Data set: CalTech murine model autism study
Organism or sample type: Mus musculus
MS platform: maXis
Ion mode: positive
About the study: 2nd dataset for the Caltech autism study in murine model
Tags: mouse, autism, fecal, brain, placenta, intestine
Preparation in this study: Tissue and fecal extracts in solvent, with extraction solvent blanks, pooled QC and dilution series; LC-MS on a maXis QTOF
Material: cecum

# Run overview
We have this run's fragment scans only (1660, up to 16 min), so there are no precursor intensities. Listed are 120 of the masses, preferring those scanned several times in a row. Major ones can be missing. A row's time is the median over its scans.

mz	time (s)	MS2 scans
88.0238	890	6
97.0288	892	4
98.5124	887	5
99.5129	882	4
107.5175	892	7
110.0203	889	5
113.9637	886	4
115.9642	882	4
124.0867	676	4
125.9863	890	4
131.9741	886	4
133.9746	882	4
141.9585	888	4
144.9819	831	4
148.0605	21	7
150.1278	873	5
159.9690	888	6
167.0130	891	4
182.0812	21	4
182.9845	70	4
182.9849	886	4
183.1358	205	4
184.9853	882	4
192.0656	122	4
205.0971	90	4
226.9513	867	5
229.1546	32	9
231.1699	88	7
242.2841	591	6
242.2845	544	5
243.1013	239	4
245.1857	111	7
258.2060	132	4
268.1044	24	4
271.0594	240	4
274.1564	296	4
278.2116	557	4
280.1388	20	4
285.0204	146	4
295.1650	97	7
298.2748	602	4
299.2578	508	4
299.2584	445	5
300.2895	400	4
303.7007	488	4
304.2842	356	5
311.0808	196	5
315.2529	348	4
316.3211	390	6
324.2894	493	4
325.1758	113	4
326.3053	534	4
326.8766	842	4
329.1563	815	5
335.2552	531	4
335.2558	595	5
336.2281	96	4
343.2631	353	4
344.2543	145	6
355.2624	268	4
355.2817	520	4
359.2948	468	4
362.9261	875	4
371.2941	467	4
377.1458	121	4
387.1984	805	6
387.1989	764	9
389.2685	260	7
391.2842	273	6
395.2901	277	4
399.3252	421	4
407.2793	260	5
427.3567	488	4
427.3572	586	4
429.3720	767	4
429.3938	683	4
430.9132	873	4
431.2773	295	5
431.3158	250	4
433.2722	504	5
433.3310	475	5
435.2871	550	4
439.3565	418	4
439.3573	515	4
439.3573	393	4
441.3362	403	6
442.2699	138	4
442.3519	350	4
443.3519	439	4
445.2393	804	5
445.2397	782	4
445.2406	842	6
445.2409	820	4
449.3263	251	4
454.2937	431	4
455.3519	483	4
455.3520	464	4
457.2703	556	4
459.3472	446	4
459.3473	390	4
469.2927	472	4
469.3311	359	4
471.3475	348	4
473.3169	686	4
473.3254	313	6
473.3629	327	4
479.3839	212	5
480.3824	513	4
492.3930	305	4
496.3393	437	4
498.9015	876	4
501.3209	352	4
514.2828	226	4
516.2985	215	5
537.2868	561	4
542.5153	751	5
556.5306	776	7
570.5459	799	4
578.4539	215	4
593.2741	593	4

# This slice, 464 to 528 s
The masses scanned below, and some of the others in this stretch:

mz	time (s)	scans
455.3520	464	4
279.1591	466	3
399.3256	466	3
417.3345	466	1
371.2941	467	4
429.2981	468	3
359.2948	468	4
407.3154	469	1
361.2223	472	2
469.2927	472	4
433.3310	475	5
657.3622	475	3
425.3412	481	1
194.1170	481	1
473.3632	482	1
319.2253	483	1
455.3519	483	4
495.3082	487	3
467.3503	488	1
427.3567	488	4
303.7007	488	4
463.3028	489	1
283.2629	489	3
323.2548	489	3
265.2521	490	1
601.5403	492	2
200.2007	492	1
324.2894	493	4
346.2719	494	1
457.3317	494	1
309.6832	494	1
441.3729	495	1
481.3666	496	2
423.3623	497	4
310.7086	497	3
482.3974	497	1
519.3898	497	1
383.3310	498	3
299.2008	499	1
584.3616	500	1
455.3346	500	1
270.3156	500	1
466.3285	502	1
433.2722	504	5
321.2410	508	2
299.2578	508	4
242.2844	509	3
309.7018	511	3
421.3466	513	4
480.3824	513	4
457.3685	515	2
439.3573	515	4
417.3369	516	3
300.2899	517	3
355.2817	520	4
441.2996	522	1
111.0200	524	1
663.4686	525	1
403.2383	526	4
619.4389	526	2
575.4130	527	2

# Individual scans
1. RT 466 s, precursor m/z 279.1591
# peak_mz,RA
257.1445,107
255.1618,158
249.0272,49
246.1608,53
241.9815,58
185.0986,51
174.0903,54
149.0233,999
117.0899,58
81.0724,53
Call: Likely formula C16H22O4 ([M+H]+, ion C16H23O4+). Estimated probability 0.92.
Peaks: 149.0233 = C8H5O3+; 117.0899 = C6H13O2+
Possible structures for C16H22O4 [M+H]+ (probability): Diisobutyl phthalate, CC(C)COC(=O)c1ccccc1C(=O)OCC(C)C (7%); Dibutyl phthalate, CCCCOC(=O)c1ccccc1C(=O)OCCCC (6%); Octyl hydrogen phthalate, CCCCCCCCOC(=O)c1ccccc1C(=O)O (3%); other (84%)

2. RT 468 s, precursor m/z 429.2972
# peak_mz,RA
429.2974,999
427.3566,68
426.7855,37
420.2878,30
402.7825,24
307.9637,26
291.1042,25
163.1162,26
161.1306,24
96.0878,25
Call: Ion formula probably C25H42NaO4+. This ion alone may not settle the call.

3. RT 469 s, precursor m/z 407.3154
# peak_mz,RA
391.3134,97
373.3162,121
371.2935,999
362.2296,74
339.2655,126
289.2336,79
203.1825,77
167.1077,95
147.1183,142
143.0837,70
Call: Tentatively Methyl Deoxycholate, COC(=O)CCC(C)C1CCC2C3CCC4CC(O)CCC4(C)C3CC(O)C12C or a related isomer (C25H42O4, [M+H]+). Estimated probability 0.58. Likely class: Steroids and steroid derivatives.
Peaks: 371.2935 = C25H39O2+; 339.2655 = C24H35O+; 167.1077 = C10H15O2+
Possible structures for C25H42O4 [M+H]+ (probability): Methyl Deoxycholate, COC(=O)CCC(C)C1CCC2C3CCC4CC(O)CCC4(C)C3CC(O)C12C (16%); COC(=O)CCC(C)C1CCC2C3C(O)CC4CC(O)CCC4(C)C3CCC12C (14%); CC(CC(C)C1CCC2C3C(O)CC4CC(O)CCC4(C)C3CCC12C)C(=O)O (6%); COC(=O)CCC(C)C1CCC2C3CCC4CC(O)CC(O)C4(C)C3CCC12C (4%); COC(=O)CCC(C)C1CCC2C3CC(O)C4CC(O)CCC4(C)C3CCC12C (4%); other (56%)

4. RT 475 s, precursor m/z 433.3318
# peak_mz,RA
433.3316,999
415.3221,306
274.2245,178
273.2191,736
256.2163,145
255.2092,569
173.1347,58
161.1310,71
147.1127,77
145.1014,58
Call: Likely formula C27H44O4 ([M+H]+, ion C27H45O4+). Estimated probability 0.91.
Peaks: 433.3316 = C27H45O4+ precursor; 415.3221 = C27H43O3+; 273.2191 = C19H29O+; 255.2092 = C19H27+; 161.1310 = C12H17+; 145.1014 = C11H13+

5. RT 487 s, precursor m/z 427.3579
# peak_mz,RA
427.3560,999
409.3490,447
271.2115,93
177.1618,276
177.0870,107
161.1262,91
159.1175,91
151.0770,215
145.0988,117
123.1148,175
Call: The ion is C29H47O2+.

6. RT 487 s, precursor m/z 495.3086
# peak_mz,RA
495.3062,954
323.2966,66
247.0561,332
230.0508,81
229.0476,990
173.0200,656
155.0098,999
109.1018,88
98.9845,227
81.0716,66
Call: Likely the lipid LPG O-18:2 (C24H47O8P, [M+H]+). Estimated probability 0.73.
Peaks: 495.3062 = C24H48O8P+ precursor; 247.0561 = C6H16O8P+; 173.0200 = C3H10O6P+; 155.0098 = C3H8O5P+; 109.1018 = C8H13+; 98.9845 = H4O4P+

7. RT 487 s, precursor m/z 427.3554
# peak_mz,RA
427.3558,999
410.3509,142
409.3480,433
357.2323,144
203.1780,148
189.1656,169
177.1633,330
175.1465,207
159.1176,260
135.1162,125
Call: The ion is C29H47O2+. Estimated probability 0.95.
Peaks: 427.3558 = C29H47O2+ precursor; 409.3480 = C29H45O+; 203.1780 = C15H23+; 177.1633 = C13H21+; 175.1465 = C13H19+; 159.1176 = C12H15+; 135.1162 = C10H15+
Possible structures for C29H46O2 [M+H]+ (probability): CC1(C)CCC2(O)CCC3(C)C(=CCC4C5(C)CCC(=O)C(C)(C)C5CCC43C)C2C1 (7%); CC(=O)C=CCC1(C)CCC2(C)C3CCC4(C)C(C)C(=O)CCC4C3(C)CCC2(C)C1 (4%); CC1C(=O)CCC2(C)C1CCC1(C)C2CCC2C3C4OCC3(CCC4(C)C)CCC21C (4%); other (85%)

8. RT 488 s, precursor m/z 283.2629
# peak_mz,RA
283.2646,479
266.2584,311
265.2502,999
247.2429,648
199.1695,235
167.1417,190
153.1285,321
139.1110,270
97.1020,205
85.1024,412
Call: The ion is C18H35O2+. Estimated probability 1.00.
Peaks: 283.2646 = C18H35O2+ precursor; 265.2502 = C18H33O+; 247.2429 = C18H31+; 199.1695 = C12H23O2+; 167.1417 = C11H19O+; 139.1110 = C9H15O+; 97.1020 = C7H13+

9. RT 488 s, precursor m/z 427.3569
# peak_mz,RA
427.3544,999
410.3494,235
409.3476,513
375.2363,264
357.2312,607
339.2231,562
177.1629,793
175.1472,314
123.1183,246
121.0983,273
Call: The ion is C29H47O2+.

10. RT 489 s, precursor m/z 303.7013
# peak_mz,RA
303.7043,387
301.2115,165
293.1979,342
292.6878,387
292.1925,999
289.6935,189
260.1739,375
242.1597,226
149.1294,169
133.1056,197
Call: No formula scored well. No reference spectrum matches.

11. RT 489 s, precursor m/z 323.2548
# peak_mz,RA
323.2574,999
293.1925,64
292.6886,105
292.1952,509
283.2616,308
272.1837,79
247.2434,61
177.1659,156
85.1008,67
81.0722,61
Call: Ion formula probably C18H36NaO3+. This scan alone may not settle the call.

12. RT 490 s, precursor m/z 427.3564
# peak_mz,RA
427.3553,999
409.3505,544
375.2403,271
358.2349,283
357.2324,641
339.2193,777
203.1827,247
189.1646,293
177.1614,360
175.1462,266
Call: Ion formula probably C29H47O2+. Much of the strong signal is not assigned to this ion.

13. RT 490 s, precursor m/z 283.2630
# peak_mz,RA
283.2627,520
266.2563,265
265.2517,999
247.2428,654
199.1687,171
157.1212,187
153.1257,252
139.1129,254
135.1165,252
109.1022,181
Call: The ion is C18H35O2+. Estimated probability 1.00.
Peaks: 283.2627 = C18H35O2+ precursor; 265.2517 = C18H33O+; 247.2428 = C18H31+; 199.1687 = C12H23O2+; 157.1212 = C9H17O2+; 135.1165 = C10H15+; 109.1022 = C8H13+

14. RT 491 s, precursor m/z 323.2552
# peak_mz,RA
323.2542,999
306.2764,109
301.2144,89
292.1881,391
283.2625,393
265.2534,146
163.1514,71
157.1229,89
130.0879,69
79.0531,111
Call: Ion formula probably C18H36NaO3+. This scan alone may not settle the call.

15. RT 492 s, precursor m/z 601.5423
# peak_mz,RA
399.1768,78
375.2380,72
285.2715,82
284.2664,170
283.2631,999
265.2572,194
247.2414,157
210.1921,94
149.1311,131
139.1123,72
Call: Ion formula probably C36H73O6+. Estimated probability 0.58.
Peaks: 283.2631 = C18H35O2+; 247.2414 = C18H31+; 149.1311 = C11H17+; 139.1123 = C9H15O+

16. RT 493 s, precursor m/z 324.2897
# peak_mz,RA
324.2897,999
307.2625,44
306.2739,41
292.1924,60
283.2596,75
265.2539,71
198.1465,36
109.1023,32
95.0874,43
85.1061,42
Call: The ion is C20H38NO2+. This scan alone may not settle the call.

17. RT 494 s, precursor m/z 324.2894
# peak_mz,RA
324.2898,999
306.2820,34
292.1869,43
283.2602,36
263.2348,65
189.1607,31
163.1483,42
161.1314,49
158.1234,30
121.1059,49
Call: The ion is C20H38NO2+.

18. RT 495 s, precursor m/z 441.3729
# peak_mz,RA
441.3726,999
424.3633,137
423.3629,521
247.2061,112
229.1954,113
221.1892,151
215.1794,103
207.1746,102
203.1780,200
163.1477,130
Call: C30H48O2, [M+H]+: Soyaspongenol C or an isomer (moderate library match). CC1(C)C=CC2(C)CCC3(C)C(=CCC4C5(C)CCC(O)C(C)(CO)C5CCC43C)C2C1.
Peaks: 441.3726 = C30H49O2+ precursor; 423.3629 = C30H47O+; 247.2061 = C17H27O+; 229.1954 = C17H25+; 221.1892 = C15H25O+; 215.1794 = C16H23+; 203.1780 = C15H23+; 163.1477 = C12H19+

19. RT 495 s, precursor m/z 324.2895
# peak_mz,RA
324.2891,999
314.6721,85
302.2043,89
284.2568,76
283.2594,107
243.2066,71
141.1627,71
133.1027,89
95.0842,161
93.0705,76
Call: The ion is C20H38NO2+.

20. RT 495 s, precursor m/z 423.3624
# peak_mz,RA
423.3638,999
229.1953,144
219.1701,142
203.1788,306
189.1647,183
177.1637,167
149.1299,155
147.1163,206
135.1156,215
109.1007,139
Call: Appears at about the same time as scan 18, and together they fit one molecule, C30H48O2, as [M+H]+ there and [M+H-H2O]+ here. That would make the ion C30H47O+.
Peaks: 423.3638 = C30H47O+ precursor; 229.1953 = C17H25+; 203.1788 = C15H23+; 189.1647 = C14H21+; 177.1637 = C13H21+; 147.1163 = C11H15+; 135.1156 = C10H15+; 109.1007 = C8H13+

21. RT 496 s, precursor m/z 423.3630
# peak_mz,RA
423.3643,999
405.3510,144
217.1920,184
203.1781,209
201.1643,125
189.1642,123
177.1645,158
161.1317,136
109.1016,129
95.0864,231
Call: Elutes with scan 18, and together they fit one molecule, C30H48O2, as [M+H]+ there and [M+H-H2O]+ here. So this ion is probably C30H47O+.
Peaks: 423.3643 = C30H47O+ precursor; 405.3510 = C30H45+; 203.1781 = C15H23+; 201.1643 = C15H21+; 189.1642 = C14H21+; 177.1645 = C13H21+; 161.1317 = C12H17+; 109.1016 = C8H13+; 95.0864 = C7H11+

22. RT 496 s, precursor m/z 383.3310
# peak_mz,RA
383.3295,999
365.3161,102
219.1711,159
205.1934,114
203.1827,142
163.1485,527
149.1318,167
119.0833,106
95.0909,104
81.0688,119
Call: Ion formula probably C27H43O+.

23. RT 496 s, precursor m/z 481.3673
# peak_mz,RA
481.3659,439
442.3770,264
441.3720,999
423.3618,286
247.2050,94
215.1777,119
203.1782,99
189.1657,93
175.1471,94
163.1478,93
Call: Likely formula C30H50O3 ([M+Na]+, ion C30H50NaO3+). Estimated probability 0.80.
Peaks: 481.3659 = C30H50NaO3+ precursor; 247.2050 = C17H27O+; 175.1471 = C13H19+; 163.1478 = C12H19+

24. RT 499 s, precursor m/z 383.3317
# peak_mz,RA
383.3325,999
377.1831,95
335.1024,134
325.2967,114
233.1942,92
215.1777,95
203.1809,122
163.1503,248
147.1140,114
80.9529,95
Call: The ion is C27H43O+. This scan alone may not settle the call.

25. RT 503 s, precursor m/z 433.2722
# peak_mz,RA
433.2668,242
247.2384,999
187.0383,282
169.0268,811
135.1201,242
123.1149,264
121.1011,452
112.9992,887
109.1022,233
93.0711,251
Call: Small ions: 121.1011 C9H13+, 109.1022 C8H13+. No formula scored well. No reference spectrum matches.

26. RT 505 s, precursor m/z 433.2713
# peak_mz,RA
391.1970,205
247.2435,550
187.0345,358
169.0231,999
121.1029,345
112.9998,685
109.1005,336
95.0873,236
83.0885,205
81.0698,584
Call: Small ions: 169.0231 C6H5N2O4+, 81.0698 C6H9+. No formula scored well. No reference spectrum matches.

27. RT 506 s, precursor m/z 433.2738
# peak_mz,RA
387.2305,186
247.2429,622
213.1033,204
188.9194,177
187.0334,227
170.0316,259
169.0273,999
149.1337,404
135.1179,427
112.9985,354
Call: Losses from the precursor: C2H6O to 387.2305. Small ions: 135.1179 C10H15+. No formula scored well. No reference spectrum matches.

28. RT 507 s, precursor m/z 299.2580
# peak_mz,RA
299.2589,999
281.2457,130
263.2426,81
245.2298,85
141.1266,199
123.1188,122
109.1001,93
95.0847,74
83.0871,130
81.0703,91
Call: The ion is C18H35O3+.

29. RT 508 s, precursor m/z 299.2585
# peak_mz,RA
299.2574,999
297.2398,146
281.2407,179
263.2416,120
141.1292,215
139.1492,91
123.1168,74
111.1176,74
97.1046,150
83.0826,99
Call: Ion formula probably C18H35O3+.

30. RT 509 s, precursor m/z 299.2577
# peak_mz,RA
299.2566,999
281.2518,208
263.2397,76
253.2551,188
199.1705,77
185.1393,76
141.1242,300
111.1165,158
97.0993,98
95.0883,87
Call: The ion is C18H35O3+.

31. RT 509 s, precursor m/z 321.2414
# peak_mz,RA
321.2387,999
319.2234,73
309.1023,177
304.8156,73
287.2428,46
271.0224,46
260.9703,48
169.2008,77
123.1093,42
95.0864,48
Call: The ion is C18H34NaO3+. This ion alone may not settle the call.

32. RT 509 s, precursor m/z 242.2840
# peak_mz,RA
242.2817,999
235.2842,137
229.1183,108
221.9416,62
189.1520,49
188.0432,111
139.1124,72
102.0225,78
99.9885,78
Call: The ion is C16H36N+.

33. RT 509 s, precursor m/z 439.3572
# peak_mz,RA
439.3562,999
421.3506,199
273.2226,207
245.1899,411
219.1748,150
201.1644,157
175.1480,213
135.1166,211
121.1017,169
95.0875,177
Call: The ion is C30H47O2+. Estimated probability 0.99.
Peaks: 439.3562 = C30H47O2+ precursor; 273.2226 = C19H29O+; 245.1899 = C17H25O+; 219.1748 = C15H23O+; 201.1644 = C15H21+; 175.1480 = C13H19+; 135.1166 = C10H15+; 121.1017 = C9H13+

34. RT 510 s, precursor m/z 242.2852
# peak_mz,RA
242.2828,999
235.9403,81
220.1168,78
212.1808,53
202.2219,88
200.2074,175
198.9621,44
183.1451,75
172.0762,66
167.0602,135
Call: Ion formula probably C16H36N+.

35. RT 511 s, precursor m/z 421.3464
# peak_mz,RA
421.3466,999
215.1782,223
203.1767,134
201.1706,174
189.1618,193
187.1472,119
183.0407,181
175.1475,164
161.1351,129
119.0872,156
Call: Ion formula probably C30H45O+.

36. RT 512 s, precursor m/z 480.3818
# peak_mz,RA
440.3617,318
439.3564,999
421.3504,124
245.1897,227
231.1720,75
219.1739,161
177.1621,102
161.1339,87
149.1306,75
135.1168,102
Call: The ion is C32H50NO2+. This ion alone may not settle the call. Estimated probability 0.91.
Peaks: 439.3564 = C30H47O2+; 245.1897 = C17H25O+; 231.1720 = C16H23O+; 219.1739 = C15H23O+; 177.1621 = C13H21+; 135.1168 = C10H15+

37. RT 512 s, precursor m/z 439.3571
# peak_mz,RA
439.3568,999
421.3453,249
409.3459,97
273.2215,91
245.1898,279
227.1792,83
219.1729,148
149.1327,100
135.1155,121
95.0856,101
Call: The ion is C30H47O2+. Estimated probability 1.00.
Peaks: 439.3568 = C30H47O2+ precursor; 421.3453 = C30H45O+; 409.3459 = C29H45O+; 273.2215 = C19H29O+; 245.1898 = C17H25O+; 227.1792 = C17H23+; 219.1729 = C15H23O+; 149.1327 = C11H17+; 135.1155 = C10H15+; 95.0856 = C7H11+

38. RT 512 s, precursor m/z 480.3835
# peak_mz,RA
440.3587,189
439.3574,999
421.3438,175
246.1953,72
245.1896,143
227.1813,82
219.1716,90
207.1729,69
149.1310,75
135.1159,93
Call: The ion is C32H50NO2+. This ion alone may not settle the call. Estimated probability 0.96.
Peaks: 439.3574 = C30H47O2+; 421.3438 = C30H45O+; 245.1896 = C17H25O+; 207.1729 = C14H23O+; 149.1310 = C11H17+; 135.1159 = C10H15+

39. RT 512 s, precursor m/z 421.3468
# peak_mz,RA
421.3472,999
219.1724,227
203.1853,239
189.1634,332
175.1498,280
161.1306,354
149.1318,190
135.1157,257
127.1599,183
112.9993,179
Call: Ion formula probably C30H45O+. Much of the strong signal is not assigned to this ion.

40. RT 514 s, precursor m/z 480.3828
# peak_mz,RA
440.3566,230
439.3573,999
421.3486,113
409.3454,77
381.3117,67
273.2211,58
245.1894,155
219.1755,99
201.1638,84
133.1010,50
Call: The ion is C32H50NO2+. This ion alone may not settle the call. Estimated probability 0.95.
Peaks: 439.3573 = C30H47O2+; 421.3486 = C30H45O+; 409.3454 = C29H45O+; 381.3117 = C27H41O+; 273.2211 = C19H29O+; 245.1894 = C17H25O+; 219.1755 = C15H23O+; 201.1638 = C15H21+; 133.1010 = C10H13+

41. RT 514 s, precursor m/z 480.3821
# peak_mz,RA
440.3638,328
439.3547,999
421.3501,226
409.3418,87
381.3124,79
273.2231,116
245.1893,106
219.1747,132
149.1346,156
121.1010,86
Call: Ion formula probably C32H50NO2+. This ion alone may not settle the call. Estimated probability 0.90.
Peaks: 439.3547 = C30H47O2+; 381.3124 = C27H41O+; 245.1893 = C17H25O+; 219.1747 = C15H23O+; 121.1010 = C9H13+

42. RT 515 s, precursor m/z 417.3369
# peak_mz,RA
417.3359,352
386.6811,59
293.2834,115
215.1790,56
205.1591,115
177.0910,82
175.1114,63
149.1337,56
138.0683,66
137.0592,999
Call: The ion is C27H45O3+. Estimated probability 0.95.
Peaks: 417.3359 = C27H45O3+ precursor; 293.2834 = C20H37O+; 215.1790 = C16H23+; 205.1591 = C14H21O+; 177.0910 = C11H13O2+; 175.1114 = C12H15O+; 137.0592 = C8H9O2+

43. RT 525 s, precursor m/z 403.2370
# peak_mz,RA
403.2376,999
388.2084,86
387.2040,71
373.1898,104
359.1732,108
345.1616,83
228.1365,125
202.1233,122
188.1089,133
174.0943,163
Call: The ion at 202.1233 would be the monomer if this is a proton-bound dimer. No formula scored well. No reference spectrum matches.

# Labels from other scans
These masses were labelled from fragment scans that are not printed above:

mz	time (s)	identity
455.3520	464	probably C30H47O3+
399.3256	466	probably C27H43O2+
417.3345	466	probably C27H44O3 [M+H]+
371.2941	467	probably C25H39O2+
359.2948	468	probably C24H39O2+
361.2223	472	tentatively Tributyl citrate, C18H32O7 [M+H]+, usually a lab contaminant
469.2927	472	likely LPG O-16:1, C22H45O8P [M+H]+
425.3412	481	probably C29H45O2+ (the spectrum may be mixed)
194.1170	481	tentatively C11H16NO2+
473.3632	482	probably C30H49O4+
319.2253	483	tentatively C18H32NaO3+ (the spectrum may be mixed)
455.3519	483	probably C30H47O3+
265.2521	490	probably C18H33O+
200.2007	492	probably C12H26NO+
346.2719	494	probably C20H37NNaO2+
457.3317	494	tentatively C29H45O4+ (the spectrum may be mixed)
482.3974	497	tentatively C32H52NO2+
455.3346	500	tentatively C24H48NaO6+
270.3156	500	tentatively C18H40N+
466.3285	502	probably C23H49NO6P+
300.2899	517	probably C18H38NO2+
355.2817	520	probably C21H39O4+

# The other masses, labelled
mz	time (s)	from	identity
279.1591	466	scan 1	probably C16H22O4 [M+H]+
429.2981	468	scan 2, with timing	probably [M+Na]+ of the molecule that gives 407.3154 (tentatively Methyl Deoxycholate or an isomer)
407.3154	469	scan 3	tentatively Methyl Deoxycholate or an isomer, C25H42O4 [M+H]+
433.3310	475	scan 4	probably C27H44O4 [M+H]+
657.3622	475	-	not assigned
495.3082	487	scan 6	likely LPG O-18:2, C24H47O8P [M+H]+
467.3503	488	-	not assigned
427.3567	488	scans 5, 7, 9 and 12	probably C29H47O2+
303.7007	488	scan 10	not assigned
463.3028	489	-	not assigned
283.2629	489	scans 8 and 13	C18H35O2+
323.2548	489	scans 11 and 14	tentatively C18H36NaO3+
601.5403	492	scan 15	tentatively C36H73O6+
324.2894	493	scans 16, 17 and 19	probably C20H38NO2+
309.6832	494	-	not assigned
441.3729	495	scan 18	tentatively Soyaspongenol C or an isomer, C30H48O2 [M+H]+
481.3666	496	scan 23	probably C30H50O3 [M+Na]+
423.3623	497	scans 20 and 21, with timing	probably [M+H-H2O]+ of the molecule that gives 441.3729 (tentatively Soyaspongenol C or an isomer)
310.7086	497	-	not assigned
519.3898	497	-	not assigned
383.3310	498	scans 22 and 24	tentatively C27H43O+
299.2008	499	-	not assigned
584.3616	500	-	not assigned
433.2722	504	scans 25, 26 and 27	not assigned
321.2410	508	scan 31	probably C18H34NaO3+
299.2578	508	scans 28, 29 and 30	probably C18H35O3+
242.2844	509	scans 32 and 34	probably C16H36N+
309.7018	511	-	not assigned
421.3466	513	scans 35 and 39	tentatively C30H45O+
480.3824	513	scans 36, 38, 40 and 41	probably C32H50NO2+
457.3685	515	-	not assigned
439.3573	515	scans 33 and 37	C30H47O2+
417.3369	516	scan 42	C27H45O3+
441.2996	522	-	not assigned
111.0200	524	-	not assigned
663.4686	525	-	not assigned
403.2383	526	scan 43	not assigned
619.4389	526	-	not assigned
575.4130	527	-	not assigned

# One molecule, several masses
- At 469 s, 2 masses probably come from one molecule, tentatively Methyl Deoxycholate or an isomer (C25H42O4): 407.3154 [M+H]+ and 429.2981 [M+Na]+.
- At 495 s, 2 masses probably come from one molecule, tentatively Soyaspongenol C or an isomer (C30H48O2): 441.3729 [M+H]+ and 423.3623 [M+H-H2O]+.